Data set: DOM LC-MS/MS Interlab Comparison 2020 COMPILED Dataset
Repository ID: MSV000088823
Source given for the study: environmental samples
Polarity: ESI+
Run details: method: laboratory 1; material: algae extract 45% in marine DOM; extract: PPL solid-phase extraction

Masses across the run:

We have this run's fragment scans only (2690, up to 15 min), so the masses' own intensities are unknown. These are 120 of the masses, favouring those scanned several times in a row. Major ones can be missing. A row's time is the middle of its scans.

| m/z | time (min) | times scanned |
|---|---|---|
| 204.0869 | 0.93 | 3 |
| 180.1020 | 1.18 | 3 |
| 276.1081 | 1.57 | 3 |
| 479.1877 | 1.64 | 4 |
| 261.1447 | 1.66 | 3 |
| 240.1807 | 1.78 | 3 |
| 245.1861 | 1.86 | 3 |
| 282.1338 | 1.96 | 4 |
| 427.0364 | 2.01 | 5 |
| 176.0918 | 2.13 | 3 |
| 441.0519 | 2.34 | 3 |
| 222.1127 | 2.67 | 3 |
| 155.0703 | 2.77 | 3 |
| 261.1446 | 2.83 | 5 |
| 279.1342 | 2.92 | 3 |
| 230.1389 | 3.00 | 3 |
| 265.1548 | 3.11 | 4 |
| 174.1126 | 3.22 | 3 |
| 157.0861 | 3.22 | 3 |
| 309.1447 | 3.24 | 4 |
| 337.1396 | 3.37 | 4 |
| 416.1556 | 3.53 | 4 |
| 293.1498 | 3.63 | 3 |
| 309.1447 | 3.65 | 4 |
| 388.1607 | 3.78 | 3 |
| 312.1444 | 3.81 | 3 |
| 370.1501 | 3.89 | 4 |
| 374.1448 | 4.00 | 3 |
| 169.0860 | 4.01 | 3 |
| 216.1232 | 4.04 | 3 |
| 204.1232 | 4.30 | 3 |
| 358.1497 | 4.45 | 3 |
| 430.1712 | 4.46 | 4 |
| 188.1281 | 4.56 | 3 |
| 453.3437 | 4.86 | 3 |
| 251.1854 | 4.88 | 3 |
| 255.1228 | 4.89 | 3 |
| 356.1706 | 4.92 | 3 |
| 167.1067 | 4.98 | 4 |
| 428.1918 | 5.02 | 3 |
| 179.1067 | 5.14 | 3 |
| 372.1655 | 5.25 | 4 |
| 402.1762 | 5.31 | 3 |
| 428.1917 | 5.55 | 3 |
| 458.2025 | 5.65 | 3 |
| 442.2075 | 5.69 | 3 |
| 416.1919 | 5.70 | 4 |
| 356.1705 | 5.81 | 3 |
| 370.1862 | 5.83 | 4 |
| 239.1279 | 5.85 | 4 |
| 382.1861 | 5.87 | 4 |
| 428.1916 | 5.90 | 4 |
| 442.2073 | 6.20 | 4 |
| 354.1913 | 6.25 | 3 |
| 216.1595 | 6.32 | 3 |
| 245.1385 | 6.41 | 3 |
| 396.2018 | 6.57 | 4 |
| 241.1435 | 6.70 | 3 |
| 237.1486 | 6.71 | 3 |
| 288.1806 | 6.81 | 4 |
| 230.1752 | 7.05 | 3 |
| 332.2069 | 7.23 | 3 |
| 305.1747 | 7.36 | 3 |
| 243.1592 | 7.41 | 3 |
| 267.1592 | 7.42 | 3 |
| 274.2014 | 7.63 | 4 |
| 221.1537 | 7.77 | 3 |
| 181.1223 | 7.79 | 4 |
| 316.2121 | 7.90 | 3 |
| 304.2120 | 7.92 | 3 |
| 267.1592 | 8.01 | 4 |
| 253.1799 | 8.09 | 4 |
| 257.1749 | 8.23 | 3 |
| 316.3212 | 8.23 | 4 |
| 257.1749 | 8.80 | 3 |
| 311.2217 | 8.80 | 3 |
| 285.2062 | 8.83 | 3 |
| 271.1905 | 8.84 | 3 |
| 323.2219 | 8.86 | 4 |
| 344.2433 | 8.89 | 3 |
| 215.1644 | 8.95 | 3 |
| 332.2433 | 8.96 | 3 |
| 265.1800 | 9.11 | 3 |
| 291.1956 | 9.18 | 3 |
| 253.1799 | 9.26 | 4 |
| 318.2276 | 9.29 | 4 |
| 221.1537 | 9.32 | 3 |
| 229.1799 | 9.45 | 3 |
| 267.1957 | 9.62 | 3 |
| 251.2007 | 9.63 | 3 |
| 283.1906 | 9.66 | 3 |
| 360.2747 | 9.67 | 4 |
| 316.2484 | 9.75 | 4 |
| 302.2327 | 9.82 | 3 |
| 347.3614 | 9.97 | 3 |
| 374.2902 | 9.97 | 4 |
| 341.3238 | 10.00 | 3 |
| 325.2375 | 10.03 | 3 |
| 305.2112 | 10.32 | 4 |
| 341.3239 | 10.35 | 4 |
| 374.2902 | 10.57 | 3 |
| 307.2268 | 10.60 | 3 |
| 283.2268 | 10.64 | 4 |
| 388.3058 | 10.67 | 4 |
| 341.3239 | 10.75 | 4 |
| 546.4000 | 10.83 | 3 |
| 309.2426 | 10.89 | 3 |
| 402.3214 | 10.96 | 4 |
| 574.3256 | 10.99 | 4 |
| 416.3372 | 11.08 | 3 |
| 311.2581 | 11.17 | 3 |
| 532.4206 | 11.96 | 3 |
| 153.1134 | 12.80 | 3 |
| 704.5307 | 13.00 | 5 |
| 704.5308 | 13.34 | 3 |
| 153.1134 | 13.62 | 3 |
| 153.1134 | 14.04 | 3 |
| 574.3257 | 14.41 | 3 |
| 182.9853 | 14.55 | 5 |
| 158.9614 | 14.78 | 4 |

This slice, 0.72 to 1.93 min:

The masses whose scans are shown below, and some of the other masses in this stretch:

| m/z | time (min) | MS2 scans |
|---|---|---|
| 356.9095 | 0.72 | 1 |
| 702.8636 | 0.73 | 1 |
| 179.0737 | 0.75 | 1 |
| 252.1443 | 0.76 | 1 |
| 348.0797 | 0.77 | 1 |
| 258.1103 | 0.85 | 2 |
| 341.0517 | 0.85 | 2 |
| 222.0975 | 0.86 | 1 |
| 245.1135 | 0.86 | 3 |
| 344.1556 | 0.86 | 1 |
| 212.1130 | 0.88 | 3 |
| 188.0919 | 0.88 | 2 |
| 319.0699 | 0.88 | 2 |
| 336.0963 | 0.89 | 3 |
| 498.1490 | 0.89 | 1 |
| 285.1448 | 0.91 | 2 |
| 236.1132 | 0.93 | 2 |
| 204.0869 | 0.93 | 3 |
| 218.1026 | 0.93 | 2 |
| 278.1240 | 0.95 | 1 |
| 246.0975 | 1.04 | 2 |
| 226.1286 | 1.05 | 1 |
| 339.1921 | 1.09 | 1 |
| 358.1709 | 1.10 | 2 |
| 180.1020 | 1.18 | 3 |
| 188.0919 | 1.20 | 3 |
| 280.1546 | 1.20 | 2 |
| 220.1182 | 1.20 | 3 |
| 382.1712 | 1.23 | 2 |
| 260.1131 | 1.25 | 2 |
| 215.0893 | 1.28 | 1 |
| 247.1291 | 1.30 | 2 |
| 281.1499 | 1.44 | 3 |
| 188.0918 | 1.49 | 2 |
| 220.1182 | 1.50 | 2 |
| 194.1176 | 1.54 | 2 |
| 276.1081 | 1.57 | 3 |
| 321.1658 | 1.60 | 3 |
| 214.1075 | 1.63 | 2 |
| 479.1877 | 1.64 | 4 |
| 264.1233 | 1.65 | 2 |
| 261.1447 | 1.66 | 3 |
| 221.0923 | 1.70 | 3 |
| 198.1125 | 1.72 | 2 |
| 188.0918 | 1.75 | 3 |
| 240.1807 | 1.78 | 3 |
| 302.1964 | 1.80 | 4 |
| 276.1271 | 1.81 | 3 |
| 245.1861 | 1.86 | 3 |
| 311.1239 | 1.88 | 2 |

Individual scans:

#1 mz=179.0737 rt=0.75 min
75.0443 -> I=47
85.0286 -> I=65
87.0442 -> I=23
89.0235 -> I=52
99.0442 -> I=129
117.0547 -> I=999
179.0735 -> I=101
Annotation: (4-carboxy-3-hydroxybutyl)-dimethylsulfanium, C[S+](C)CCC(O)CC(=O)O or a close isomer (C7H15O3S, [M]+). Estimated probability 0.96.
Peak formulas, by exact mass:
- 75.0443: C3H7O2+
- 85.0286: C4H5O2+
- 89.0235: C3H5O3+ loss of C4H10S
- 99.0442: C5H7O2+
- 117.0547: C5H9O3+ loss of C2H6S
- 179.0735: C7H15O3S+ (precursor)

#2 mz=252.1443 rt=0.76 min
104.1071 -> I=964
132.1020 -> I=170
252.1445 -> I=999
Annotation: Tentative composition C10H22NO6+. Estimated probability 0.80.
Peak formulas, by exact mass:
- 104.1071: C5H14NO+
- 132.1020: C6H14NO2+
- 252.1445: C10H22NO6+ (precursor)

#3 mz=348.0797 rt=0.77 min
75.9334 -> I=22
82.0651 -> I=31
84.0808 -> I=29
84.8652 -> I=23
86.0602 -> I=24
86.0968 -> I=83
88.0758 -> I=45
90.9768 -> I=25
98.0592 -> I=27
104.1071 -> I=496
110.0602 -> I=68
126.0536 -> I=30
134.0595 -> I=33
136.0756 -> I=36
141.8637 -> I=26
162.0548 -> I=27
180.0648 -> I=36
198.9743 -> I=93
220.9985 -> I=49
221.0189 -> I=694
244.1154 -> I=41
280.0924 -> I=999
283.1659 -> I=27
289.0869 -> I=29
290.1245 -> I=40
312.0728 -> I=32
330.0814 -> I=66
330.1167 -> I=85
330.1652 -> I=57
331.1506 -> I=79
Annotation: By mass alone: 110.0602 C6H8NO+, 104.1071 C5H14NO+, 86.0968 C5H12N+.

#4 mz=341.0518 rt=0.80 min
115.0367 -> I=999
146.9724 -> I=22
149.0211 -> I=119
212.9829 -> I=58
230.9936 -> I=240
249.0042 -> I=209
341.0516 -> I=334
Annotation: Likely O=S(=O)(O)CC1OC(OCC(O)CO)C(O)C(O)C1O or a close isomer (C9H18O10S, [M+Na]+). Estimated probability 0.71. Likely class: Glycerolipids.
Peak formulas, by exact mass:
- 115.0367: C3H8NaO3+
- 249.0042: C6H10NaO7S+ loss of C3H8O3
- 341.0516: C9H18NaO10S+ (precursor)

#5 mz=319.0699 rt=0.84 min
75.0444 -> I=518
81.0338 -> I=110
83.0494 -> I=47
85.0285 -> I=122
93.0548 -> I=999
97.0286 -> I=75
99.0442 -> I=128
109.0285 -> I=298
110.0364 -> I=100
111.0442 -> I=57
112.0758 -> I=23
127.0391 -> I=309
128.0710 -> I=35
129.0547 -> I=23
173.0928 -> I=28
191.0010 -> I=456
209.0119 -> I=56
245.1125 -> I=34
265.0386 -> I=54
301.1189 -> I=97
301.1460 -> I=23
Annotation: Elutes with scan 4, and the two masses fit one molecule, C9H18O10S, as [M+Na]+ there and [M+H]+ here. So this ion is probably C9H19O10S+.
Peak formulas, by exact mass:
- 75.0444: C3H7O2+
- 81.0338: C5H5O+
- 83.0494: C5H7O+
- 85.0285: C4H5O2+
- 93.0548: C3H9O3+
- 97.0286: C5H5O2+
- 99.0442: C5H7O2+
- 109.0285: C6H5O2+
- 110.0364: C6H6O2+•
- 111.0442: C6H7O2+
- 127.0391: C6H7O3+
- 191.0010: C6H7O5S+
- 209.0119: C6H9O6S+
- 265.0386: C9H13O7S+ loss of 3 H2O
Possible structures for C9H18O10S [M+H]+ (probability):
- O=S(=O)(O)CC1OC(OCC(O)CO)C(O)C(O)C1O (0.48)
- O=S(=O)(O)CC1OC(OC(CO)CO)C(O)C(O)C1O (0.12)
- other (0.40)

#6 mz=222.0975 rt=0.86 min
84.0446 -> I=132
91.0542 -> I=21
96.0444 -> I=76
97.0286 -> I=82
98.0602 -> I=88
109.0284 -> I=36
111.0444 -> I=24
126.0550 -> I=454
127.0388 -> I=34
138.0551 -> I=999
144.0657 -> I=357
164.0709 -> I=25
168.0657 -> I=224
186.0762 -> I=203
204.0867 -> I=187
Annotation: N-acetylglucosamine, C8H15NO6, [M+H]+, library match (level 2). SMILES N(C(C)=O)C1C(O)OC(CO)C(O)C1O Ambiguous: N-Acetyl-D-Mannosamine (CC(O)=NC(C=O)C(O)C(O)C(O)CO) fits too. Compound class: Organic oxygen compounds > Organooxygen compounds.
Peak formulas, by exact mass:
- 84.0446: C4H6NO+
- 96.0444: C5H6NO+
- 97.0286: C5H5O2+
- 98.0602: C5H8NO+
- 109.0284: C6H5O2+
- 126.0550: C6H8NO2+
- 127.0388: C6H7O3+
- 138.0551: C7H8NO2+
- 144.0657: C6H10NO3+ loss of C2H6O3
- 168.0657: C8H10NO3+ loss of 3 H2O
- 186.0762: C8H12NO4+ loss of 2 H2O
- 204.0867: C8H14NO5+ loss of H2O

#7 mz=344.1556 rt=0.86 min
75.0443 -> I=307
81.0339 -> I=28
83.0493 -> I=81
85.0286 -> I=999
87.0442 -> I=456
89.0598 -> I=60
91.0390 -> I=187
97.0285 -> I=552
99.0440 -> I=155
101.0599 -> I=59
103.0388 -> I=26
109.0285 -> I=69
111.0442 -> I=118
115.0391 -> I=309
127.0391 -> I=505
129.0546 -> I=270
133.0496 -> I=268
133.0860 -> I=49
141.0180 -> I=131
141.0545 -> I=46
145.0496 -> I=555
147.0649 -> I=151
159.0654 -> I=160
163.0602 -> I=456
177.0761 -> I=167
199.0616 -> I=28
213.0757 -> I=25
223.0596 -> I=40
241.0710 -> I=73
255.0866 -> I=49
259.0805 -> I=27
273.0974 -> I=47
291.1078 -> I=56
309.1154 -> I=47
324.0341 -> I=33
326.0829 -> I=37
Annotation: Ion C12H26NO10+, likely [M+NH4]+ of C12H22O10; structure open. Estimated probability 0.98. Likely class: Organooxygen compounds.
Peak formulas, by exact mass:
- 75.0443: C3H7O2+
- 83.0493: C5H7O+
- 85.0286: C4H5O2+
- 87.0442: C4H7O2+
- 89.0598: C4H9O2+
- 91.0390: C3H7O3+
- 97.0285: C5H5O2+
- 99.0440: C5H7O2+
- 101.0599: C5H9O2+
- 109.0285: C6H5O2+
- 111.0442: C6H7O2+
- 115.0391: C5H7O3+
- 127.0391: C6H7O3+
- 129.0546: C6H9O3+
- 133.0496: C5H9O4+
- 133.0860: C6H13O3+
- 141.0180: C6H5O4+
- 141.0545: C7H9O3+
- 145.0496: C6H9O4+
- 147.0649: C6H11O4+
- 159.0654: C7H11O4+
- 163.0602: C6H11O5+
- 177.0761: C7H13O5+
- 241.0710: C11H13O6+
- 255.0866: C12H15O6+
- 273.0974: C12H17O7+
- 291.1078: C12H19O8+ loss of 2 H2O + NH3

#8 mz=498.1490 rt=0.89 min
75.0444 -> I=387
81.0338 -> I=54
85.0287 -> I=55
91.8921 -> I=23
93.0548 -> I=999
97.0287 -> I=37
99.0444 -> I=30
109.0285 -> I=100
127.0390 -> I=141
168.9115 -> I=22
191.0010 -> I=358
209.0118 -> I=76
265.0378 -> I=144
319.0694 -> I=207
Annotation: Ion C15H32NO15S+, likely [M+NH4]+ of C15H28O15S; structure open. Estimated probability 0.92. Likely class: Glycerolipids.
Peak formulas, by exact mass:
- 75.0444: C3H7O2+
- 81.0338: C5H5O+
- 85.0287: C4H5O2+
- 93.0548: C3H9O3+
- 109.0285: C6H5O2+
- 127.0390: C6H7O3+
- 191.0010: C6H7O5S+
- 209.0118: C6H9O6S+
- 265.0378: C9H13O7S+
- 319.0694: C9H19O10S+

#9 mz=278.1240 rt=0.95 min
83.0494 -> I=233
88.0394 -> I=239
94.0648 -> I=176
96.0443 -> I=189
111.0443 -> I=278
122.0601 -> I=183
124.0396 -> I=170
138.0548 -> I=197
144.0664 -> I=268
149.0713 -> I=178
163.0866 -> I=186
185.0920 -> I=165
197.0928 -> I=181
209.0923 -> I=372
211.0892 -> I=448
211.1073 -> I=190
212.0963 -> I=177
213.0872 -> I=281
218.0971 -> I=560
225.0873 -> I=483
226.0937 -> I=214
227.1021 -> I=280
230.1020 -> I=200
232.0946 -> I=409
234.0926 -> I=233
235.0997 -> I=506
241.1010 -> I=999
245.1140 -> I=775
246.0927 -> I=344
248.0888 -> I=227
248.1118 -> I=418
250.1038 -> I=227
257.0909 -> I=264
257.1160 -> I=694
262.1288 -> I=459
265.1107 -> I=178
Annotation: By mass alone: 111.0443 C6H7O2+, 96.0443 C5H6NO+, 94.0648 C6H8N+, 88.0394 C3H6NO2+, 83.0494 C5H7O+.

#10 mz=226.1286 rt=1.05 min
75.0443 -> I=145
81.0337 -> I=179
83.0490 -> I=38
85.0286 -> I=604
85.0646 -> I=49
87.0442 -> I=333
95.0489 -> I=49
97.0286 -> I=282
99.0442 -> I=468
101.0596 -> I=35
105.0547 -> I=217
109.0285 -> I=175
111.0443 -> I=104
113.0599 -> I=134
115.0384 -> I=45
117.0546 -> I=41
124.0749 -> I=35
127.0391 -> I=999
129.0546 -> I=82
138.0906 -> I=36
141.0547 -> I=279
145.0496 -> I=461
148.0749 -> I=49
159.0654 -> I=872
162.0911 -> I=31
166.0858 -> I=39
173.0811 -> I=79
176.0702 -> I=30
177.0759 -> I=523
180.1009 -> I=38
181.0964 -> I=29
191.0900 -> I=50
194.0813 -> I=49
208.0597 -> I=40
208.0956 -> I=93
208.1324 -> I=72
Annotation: Ion C8H20NO6+, likely [M+NH4]+ of C8H16O6; structure open. Estimated probability 0.99. Likely class: Organooxygen compounds.
Peak formulas, by exact mass:
- 75.0443: C3H7O2+
- 81.0337: C5H5O+
- 85.0286: C4H5O2+
- 85.0646: C5H9O+
- 87.0442: C4H7O2+
- 95.0489: C6H7O+
- 97.0286: C5H5O2+
- 99.0442: C5H7O2+
- 105.0547: C4H9O3+
- 109.0285: C6H5O2+
- 111.0443: C6H7O2+
- 113.0599: C6H9O2+
- 115.0384: C5H7O3+
- 117.0546: C5H9O3+
- 127.0391: C6H7O3+
- 129.0546: C6H9O3+
- 141.0547: C7H9O3+
- 145.0496: C6H9O4+
- 159.0654: C7H11O4+
- 173.0811: C8H13O4+ loss of 2 H2O + NH3
- 177.0759: C7H13O5+

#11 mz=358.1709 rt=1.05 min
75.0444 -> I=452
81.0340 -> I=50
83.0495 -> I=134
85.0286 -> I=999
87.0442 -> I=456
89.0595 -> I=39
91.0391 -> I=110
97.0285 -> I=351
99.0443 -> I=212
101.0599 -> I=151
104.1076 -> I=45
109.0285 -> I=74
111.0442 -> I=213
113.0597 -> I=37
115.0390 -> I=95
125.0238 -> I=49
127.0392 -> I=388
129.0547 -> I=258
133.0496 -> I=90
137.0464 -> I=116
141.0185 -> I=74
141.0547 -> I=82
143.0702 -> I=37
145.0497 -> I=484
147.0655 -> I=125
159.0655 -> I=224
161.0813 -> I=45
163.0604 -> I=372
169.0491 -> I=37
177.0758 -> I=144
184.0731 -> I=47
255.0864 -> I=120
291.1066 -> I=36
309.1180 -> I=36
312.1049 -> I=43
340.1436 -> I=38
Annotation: Ion C13H28NO10+, likely [M+NH4]+ of C13H24O10; structure open. Estimated probability 0.99. Likely class: Organooxygen compounds.
Peak formulas, by exact mass:
- 75.0444: C3H7O2+
- 81.0340: C5H5O+
- 83.0495: C5H7O+
- 85.0286: C4H5O2+
- 87.0442: C4H7O2+
- 91.0391: C3H7O3+
- 97.0285: C5H5O2+
- 99.0443: C5H7O2+
- 101.0599: C5H9O2+
- 109.0285: C6H5O2+
- 111.0442: C6H7O2+
- 115.0390: C5H7O3+
- 125.0238: C6H5O3+
- 127.0392: C6H7O3+
- 129.0547: C6H9O3+
- 133.0496: C5H9O4+
- 141.0185: C6H5O4+
- 141.0547: C7H9O3+
- 145.0497: C6H9O4+
- 147.0655: C6H11O4+
- 159.0655: C7H11O4+
- 161.0813: C7H13O4+
- 163.0604: C6H11O5+
- 177.0758: C7H13O5+
- 255.0864: C12H15O6+

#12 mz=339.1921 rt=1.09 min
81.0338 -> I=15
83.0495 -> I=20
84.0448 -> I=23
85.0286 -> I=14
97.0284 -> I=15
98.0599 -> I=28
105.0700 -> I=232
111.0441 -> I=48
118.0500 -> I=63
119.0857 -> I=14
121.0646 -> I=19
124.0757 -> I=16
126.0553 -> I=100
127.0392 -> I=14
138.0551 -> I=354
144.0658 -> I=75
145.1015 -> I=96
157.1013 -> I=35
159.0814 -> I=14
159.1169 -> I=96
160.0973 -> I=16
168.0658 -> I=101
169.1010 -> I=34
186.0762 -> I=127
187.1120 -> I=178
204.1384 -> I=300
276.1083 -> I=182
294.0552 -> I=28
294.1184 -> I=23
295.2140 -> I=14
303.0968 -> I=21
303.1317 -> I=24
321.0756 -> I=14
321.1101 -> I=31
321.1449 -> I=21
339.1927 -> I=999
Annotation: Formula candidates: C17H27N2O5+ 0.86. The first would be C17H26N2O5 as [M+H]+. If C17H27N2O5+: peaks explained: 204.1384 C13H18NO+, 187.1120 C13H15O+, 186.0762 C8H12NO4+, 169.1010 C13H13+, 168.0658 C8H10NO3+, 160.0973 C7H14NO3+, 159.1169 C12H15+, 157.1013 C12H13+, 145.1015 C11H13+, 144.0658 C6H10NO3+, 138.0551 C7H8NO2+, 126.0553 C6H8NO2+, 124.0757 C7H10NO+, 121.0646 C8H9O+, 119.0857 C9H11+, 118.0500 C4H8NO3+, 111.0441 C6H7O2+, 105.0700 C8H9+, 98.0599 C5H8NO+, 97.0284 C5H5O2+, 84.0448 C4H6NO+, 83.0495 C5H7O+, 81.0338 C5H5O+.

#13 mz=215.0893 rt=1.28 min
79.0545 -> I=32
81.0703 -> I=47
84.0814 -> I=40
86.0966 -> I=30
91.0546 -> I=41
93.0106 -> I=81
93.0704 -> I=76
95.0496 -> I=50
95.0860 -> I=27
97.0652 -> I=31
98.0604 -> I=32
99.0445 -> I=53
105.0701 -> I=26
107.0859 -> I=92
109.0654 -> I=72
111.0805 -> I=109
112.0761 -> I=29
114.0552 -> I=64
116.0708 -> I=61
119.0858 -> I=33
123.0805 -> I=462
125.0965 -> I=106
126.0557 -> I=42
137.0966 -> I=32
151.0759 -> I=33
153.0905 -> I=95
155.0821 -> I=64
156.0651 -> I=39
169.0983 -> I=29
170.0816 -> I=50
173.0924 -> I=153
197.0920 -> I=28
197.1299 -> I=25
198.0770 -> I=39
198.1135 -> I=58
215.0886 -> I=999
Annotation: Ion C8H16NaO5+, likely [M+Na]+ of C8H16O5; structure open. Estimated probability 0.92. Likely class: Organooxygen compounds. This ion alone may not settle the call.
Peak formulas, by exact mass:
- 79.0545: C6H7+
- 81.0703: C6H9+
- 91.0546: C7H7+
- 93.0704: C7H9+
- 95.0496: C6H7O+
- 95.0860: C7H11+
- 97.0652: C6H9O+
- 99.0445: C5H7O2+
- 105.0701: C8H9+
- 107.0859: C8H11+
- 109.0654: C7H9O+
- 111.0805: C7H11O+
- 123.0805: C8H11O+
- 215.0886: C8H16NaO5+ (precursor)

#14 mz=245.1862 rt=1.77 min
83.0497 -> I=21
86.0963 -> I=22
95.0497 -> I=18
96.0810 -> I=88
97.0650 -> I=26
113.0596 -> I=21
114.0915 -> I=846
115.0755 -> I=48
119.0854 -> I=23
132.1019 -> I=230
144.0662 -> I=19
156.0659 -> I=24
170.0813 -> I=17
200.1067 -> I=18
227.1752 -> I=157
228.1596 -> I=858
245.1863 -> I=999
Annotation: [M+H]+ of C12H24N2O3, probably N-(6-aminohexanoyl)-6-aminohexanoic acid, NCCCCCC(=O)NCCCCCC(=O)O. Estimated probability 0.74. Likely class: Fatty Acyls.
Peak formulas, by exact mass:
- 96.0810: C6H10N+
- 114.0915: C6H12NO+ (piece *C(=O)CCCCCN)
- 115.0755: C6H11O2+ (piece *CCCCCC(=O)O)
- 132.1019: C6H14NO2+ (piece *NCCCCCC(=O)O)
- 227.1752: C12H23N2O2+ loss of H2O
- 228.1596: C12H22NO3+ loss of NH3
- 245.1863: C12H25N2O3+ (precursor)
Possible structures for C12H24N2O3 [M+H]+ (probability):
- N-(6-aminohexanoyl)-6-aminohexanoic acid, NCCCCCC(=O)NCCCCCC(=O)O (0.74)
- other (0.26)

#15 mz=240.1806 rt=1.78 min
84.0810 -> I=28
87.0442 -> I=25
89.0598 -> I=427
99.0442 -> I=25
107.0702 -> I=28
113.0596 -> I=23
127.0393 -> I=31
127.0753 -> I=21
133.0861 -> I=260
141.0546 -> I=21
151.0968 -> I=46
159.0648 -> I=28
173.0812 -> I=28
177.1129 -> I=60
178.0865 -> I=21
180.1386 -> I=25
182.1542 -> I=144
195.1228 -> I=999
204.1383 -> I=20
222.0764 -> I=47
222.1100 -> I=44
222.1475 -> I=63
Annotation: Ion C10H26NO5+, likely [M+NH4]+ of C10H22O5; structure open. Estimated probability 0.92. Likely class: Organooxygen compounds.
Peak formulas, by exact mass:
- 89.0598: C4H9O2+
- 151.0968: C6H15O4+ loss of C4H11NO
- 177.1129: C8H17O4+
- 195.1228: C8H19O5+ loss of C2H7N
Possible structures for C10H22O5 [M+NH4]+ (probability):
- 3,6,9,12-Tetraoxatetradecan-1-ol, CCOCCOCCOCCOCCO (0.43)
- other (0.57)

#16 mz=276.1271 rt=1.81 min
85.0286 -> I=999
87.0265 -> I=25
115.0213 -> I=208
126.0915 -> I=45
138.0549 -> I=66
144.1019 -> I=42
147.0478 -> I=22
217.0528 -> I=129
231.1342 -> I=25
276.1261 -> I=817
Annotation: Tentative composition C12H22NO4S+. Estimated probability 0.88.
Peak formulas, by exact mass:
- 85.0286: C4H5O2+
- 115.0213: C5H7OS+
- 126.0915: C7H12NO+
- 138.0549: C7H8NO2+
- 144.1019: C7H14NO2+
- 217.0528: C9H13O4S+ loss of C3H9N
- 276.1261: C12H22NO4S+ (precursor)

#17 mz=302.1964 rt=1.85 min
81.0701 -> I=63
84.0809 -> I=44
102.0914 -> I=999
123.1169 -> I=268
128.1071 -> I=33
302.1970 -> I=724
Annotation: Tentatively CC1(C)CC(OC(=O)CCC(=O)O)CC(C)(C)N1CCO (C15H27NO5, [M+H]+). Estimated probability 0.66.
Peak formulas, by exact mass:
- 81.0701: C6H9+
- 84.0809: C5H10N+
- 102.0914: C5H12NO+
- 123.1169: C9H15+
- 302.1970: C15H28NO5+ (precursor)
Possible structures for C15H27NO5 [M+H]+ (probability):
- CC1(C)CC(OC(=O)CCC(=O)O)CC(C)(C)N1CCO (0.66)
- CC1(C)CC(O)CC(C)(C)N1CCOC(=O)CCC(=O)O (0.05)
- CCON1C(C)(C)CC(OC(=O)CCC(=O)O)CC1(C)C (0.04)
- CC(O)N1C(C)(C)CC(OC(=O)CCC(=O)O)CC1(C)C (0.03)
- other (0.22)

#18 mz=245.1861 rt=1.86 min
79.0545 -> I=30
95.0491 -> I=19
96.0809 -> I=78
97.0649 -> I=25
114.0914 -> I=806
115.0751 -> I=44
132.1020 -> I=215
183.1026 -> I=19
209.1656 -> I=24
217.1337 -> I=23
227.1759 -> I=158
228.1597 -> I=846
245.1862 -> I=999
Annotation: [M+H]+ of C12H24N2O3, probably N-(6-aminohexanoyl)-6-aminohexanoic acid, NCCCCCC(=O)NCCCCCC(=O)O. Estimated probability 0.74. Likely class: Fatty Acyls.
Peak formulas, by exact mass:
- 96.0809: C6H10N+
- 114.0914: C6H12NO+ (piece *C(=O)CCCCCN)
- 115.0751: C6H11O2+ (piece *CCCCCC(=O)O)
- 132.1020: C6H14NO2+ (piece *NCCCCCC(=O)O)
- 227.1759: C12H23N2O2+ loss of H2O
- 228.1597: C12H22NO3+ loss of NH3
- 245.1862: C12H25N2O3+ (precursor)
Possible structures for C12H24N2O3 [M+H]+ (probability):
- N-(6-aminohexanoyl)-6-aminohexanoic acid, NCCCCCC(=O)NCCCCCC(=O)O (0.74)
- other (0.26)

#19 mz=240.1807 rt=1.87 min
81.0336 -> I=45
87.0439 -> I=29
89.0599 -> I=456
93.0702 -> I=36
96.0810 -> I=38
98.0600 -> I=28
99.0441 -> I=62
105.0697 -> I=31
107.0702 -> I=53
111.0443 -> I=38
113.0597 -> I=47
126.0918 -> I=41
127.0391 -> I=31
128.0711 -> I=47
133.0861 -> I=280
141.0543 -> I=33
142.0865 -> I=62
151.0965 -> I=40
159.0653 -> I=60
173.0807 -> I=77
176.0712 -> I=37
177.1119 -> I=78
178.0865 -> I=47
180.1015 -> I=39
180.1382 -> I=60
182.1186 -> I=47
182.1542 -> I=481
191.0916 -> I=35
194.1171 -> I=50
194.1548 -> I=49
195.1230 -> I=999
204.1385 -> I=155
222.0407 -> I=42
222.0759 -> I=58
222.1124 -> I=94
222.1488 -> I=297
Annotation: Ion C10H26NO5+, likely [M+NH4]+ of C10H22O5; structure open. Estimated probability 0.88. Likely class: Organooxygen compounds. A better scan would help confirm this.
Peak formulas, by exact mass:
- 81.0336: C5H5O+
- 89.0599: C4H9O2+
- 99.0441: C5H7O2+
- 107.0702: C4H11O3+
- 113.0597: C6H9O2+
- 177.1119: C8H17O4+
- 195.1230: C8H19O5+ loss of C2H7N
Possible structures for C10H22O5 [M+NH4]+ (probability):
- 3,6,9,12-Tetraoxatetradecan-1-ol, CCOCCOCCOCCOCCO (0.39)
- other (0.61)

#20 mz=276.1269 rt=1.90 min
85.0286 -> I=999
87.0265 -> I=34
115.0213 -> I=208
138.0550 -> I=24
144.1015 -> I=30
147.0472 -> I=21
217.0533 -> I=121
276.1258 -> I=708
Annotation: Tentative composition C12H22NO4S+. Estimated probability 0.88.
Peak formulas, by exact mass:
- 85.0286: C4H5O2+
- 115.0213: C5H7OS+
- 217.0533: C9H13O4S+ loss of C3H9N
- 276.1258: C12H22NO4S+ (precursor)

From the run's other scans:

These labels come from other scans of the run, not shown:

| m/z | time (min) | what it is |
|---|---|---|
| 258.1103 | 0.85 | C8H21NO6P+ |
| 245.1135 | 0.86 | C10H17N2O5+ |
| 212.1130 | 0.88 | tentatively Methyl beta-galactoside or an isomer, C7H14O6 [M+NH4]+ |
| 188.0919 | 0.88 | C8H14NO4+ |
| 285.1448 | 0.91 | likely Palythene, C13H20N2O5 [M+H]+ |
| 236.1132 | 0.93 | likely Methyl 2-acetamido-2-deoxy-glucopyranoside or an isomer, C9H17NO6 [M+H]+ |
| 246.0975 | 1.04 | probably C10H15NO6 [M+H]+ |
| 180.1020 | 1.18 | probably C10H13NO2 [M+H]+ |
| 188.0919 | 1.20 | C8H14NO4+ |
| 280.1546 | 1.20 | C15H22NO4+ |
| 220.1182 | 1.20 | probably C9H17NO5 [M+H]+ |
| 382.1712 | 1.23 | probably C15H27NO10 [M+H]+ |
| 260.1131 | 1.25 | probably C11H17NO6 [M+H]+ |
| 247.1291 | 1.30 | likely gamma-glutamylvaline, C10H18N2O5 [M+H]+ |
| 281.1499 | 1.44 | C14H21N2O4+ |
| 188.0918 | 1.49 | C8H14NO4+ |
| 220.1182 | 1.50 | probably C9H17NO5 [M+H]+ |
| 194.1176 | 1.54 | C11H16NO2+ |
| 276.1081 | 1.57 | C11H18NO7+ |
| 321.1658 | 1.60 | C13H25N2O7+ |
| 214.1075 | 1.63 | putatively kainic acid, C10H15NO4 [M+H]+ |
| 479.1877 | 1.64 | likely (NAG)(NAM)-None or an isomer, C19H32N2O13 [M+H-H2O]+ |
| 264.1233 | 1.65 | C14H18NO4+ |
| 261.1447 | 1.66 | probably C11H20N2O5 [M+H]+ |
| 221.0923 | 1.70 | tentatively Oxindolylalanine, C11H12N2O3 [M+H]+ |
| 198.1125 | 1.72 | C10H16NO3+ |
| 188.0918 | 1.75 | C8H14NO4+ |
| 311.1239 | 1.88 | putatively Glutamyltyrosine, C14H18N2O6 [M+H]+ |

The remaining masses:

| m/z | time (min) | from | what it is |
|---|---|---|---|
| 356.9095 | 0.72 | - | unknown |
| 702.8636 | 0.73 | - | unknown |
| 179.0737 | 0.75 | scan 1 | (4-carboxy-3-hydroxybutyl)-dimethylsulfanium or an isomer, C7H15O3S [M]+ |
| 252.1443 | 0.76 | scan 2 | tentatively C10H22NO6+ |
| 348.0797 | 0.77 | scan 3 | unknown |
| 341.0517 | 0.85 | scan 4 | likely O=S(=O)(O)CC1OC(OCC(O)CO)C(O)C(O)C1O or an isomer, C9H18O10S [M+Na]+ |
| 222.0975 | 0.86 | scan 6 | putatively N-acetylglucosamine or an isomer, C8H15NO6 [M+H]+ |
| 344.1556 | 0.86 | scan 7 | probably C12H22O10 [M+NH4]+ |
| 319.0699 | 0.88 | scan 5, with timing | probably [M+H]+ of the molecule that gives 341.0517 (likely O=S(=O)(O)CC1OC(OCC(O)CO)C(O)C(O)C1O or an isomer) |
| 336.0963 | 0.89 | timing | probably [M+NH4]+ of the molecule that gives 341.0517 (likely O=S(=O)(O)CC1OC(OCC(O)CO)C(O)C(O)C1O or an isomer) |
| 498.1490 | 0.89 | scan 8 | probably C15H28O15S [M+NH4]+ |
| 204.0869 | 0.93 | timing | probably [M+H-H2O]+ of the molecule that gives 222.0975 (putatively N-acetylglucosamine or an isomer) |
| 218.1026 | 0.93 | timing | probably [M+H-H2O]+ of the molecule that gives 236.1132 (likely Methyl 2-acetamido-2-deoxy-glucopyranoside or an isomer) |
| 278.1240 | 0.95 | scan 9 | unknown |
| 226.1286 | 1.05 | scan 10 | probably C8H16O6 [M+NH4]+ |
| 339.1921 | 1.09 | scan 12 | unknown |
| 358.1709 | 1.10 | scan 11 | probably C13H24O10 [M+NH4]+ |
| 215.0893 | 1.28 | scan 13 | probably C8H16O5 [M+Na]+ |
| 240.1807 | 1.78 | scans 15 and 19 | probably C10H22O5 [M+NH4]+ |
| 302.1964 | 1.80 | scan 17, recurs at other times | tentatively CC1(C)CC(OC(=O)CCC(=O)O)CC(C)(C)N1CCO, C15H27NO5 [M+H]+, usually a lab contaminant (perhaps background, or a peak's tail) |
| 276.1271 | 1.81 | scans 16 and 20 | tentatively C12H22NO4S+ |
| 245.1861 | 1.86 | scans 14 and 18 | likely N-(6-aminohexanoyl)-6-aminohexanoic acid, C12H24N2O3 [M+H]+, usually a lab contaminant |

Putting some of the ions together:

- At 0.85 min, 3 masses probably come from one molecule, likely O=S(=O)(O)CC1OC(OCC(O)CO)C(O)C(O)C1O or an isomer (C9H18O10S): 341.0517 [M+Na]+, 319.0699 [M+H]+ and 336.0963 [M+NH4]+.
- At 0.86 min, 2 masses probably come from one molecule, putatively N-acetylglucosamine or an isomer (C8H15NO6): 222.0975 [M+H]+ and 204.0869 [M+H-H2O]+.
- At 0.93 min, 2 masses probably come from one molecule, likely Methyl 2-acetamido-2-deoxy-glucopyranoside or an isomer (C9H17NO6): 236.1132 [M+H]+ and 218.1026 [M+H-H2O]+.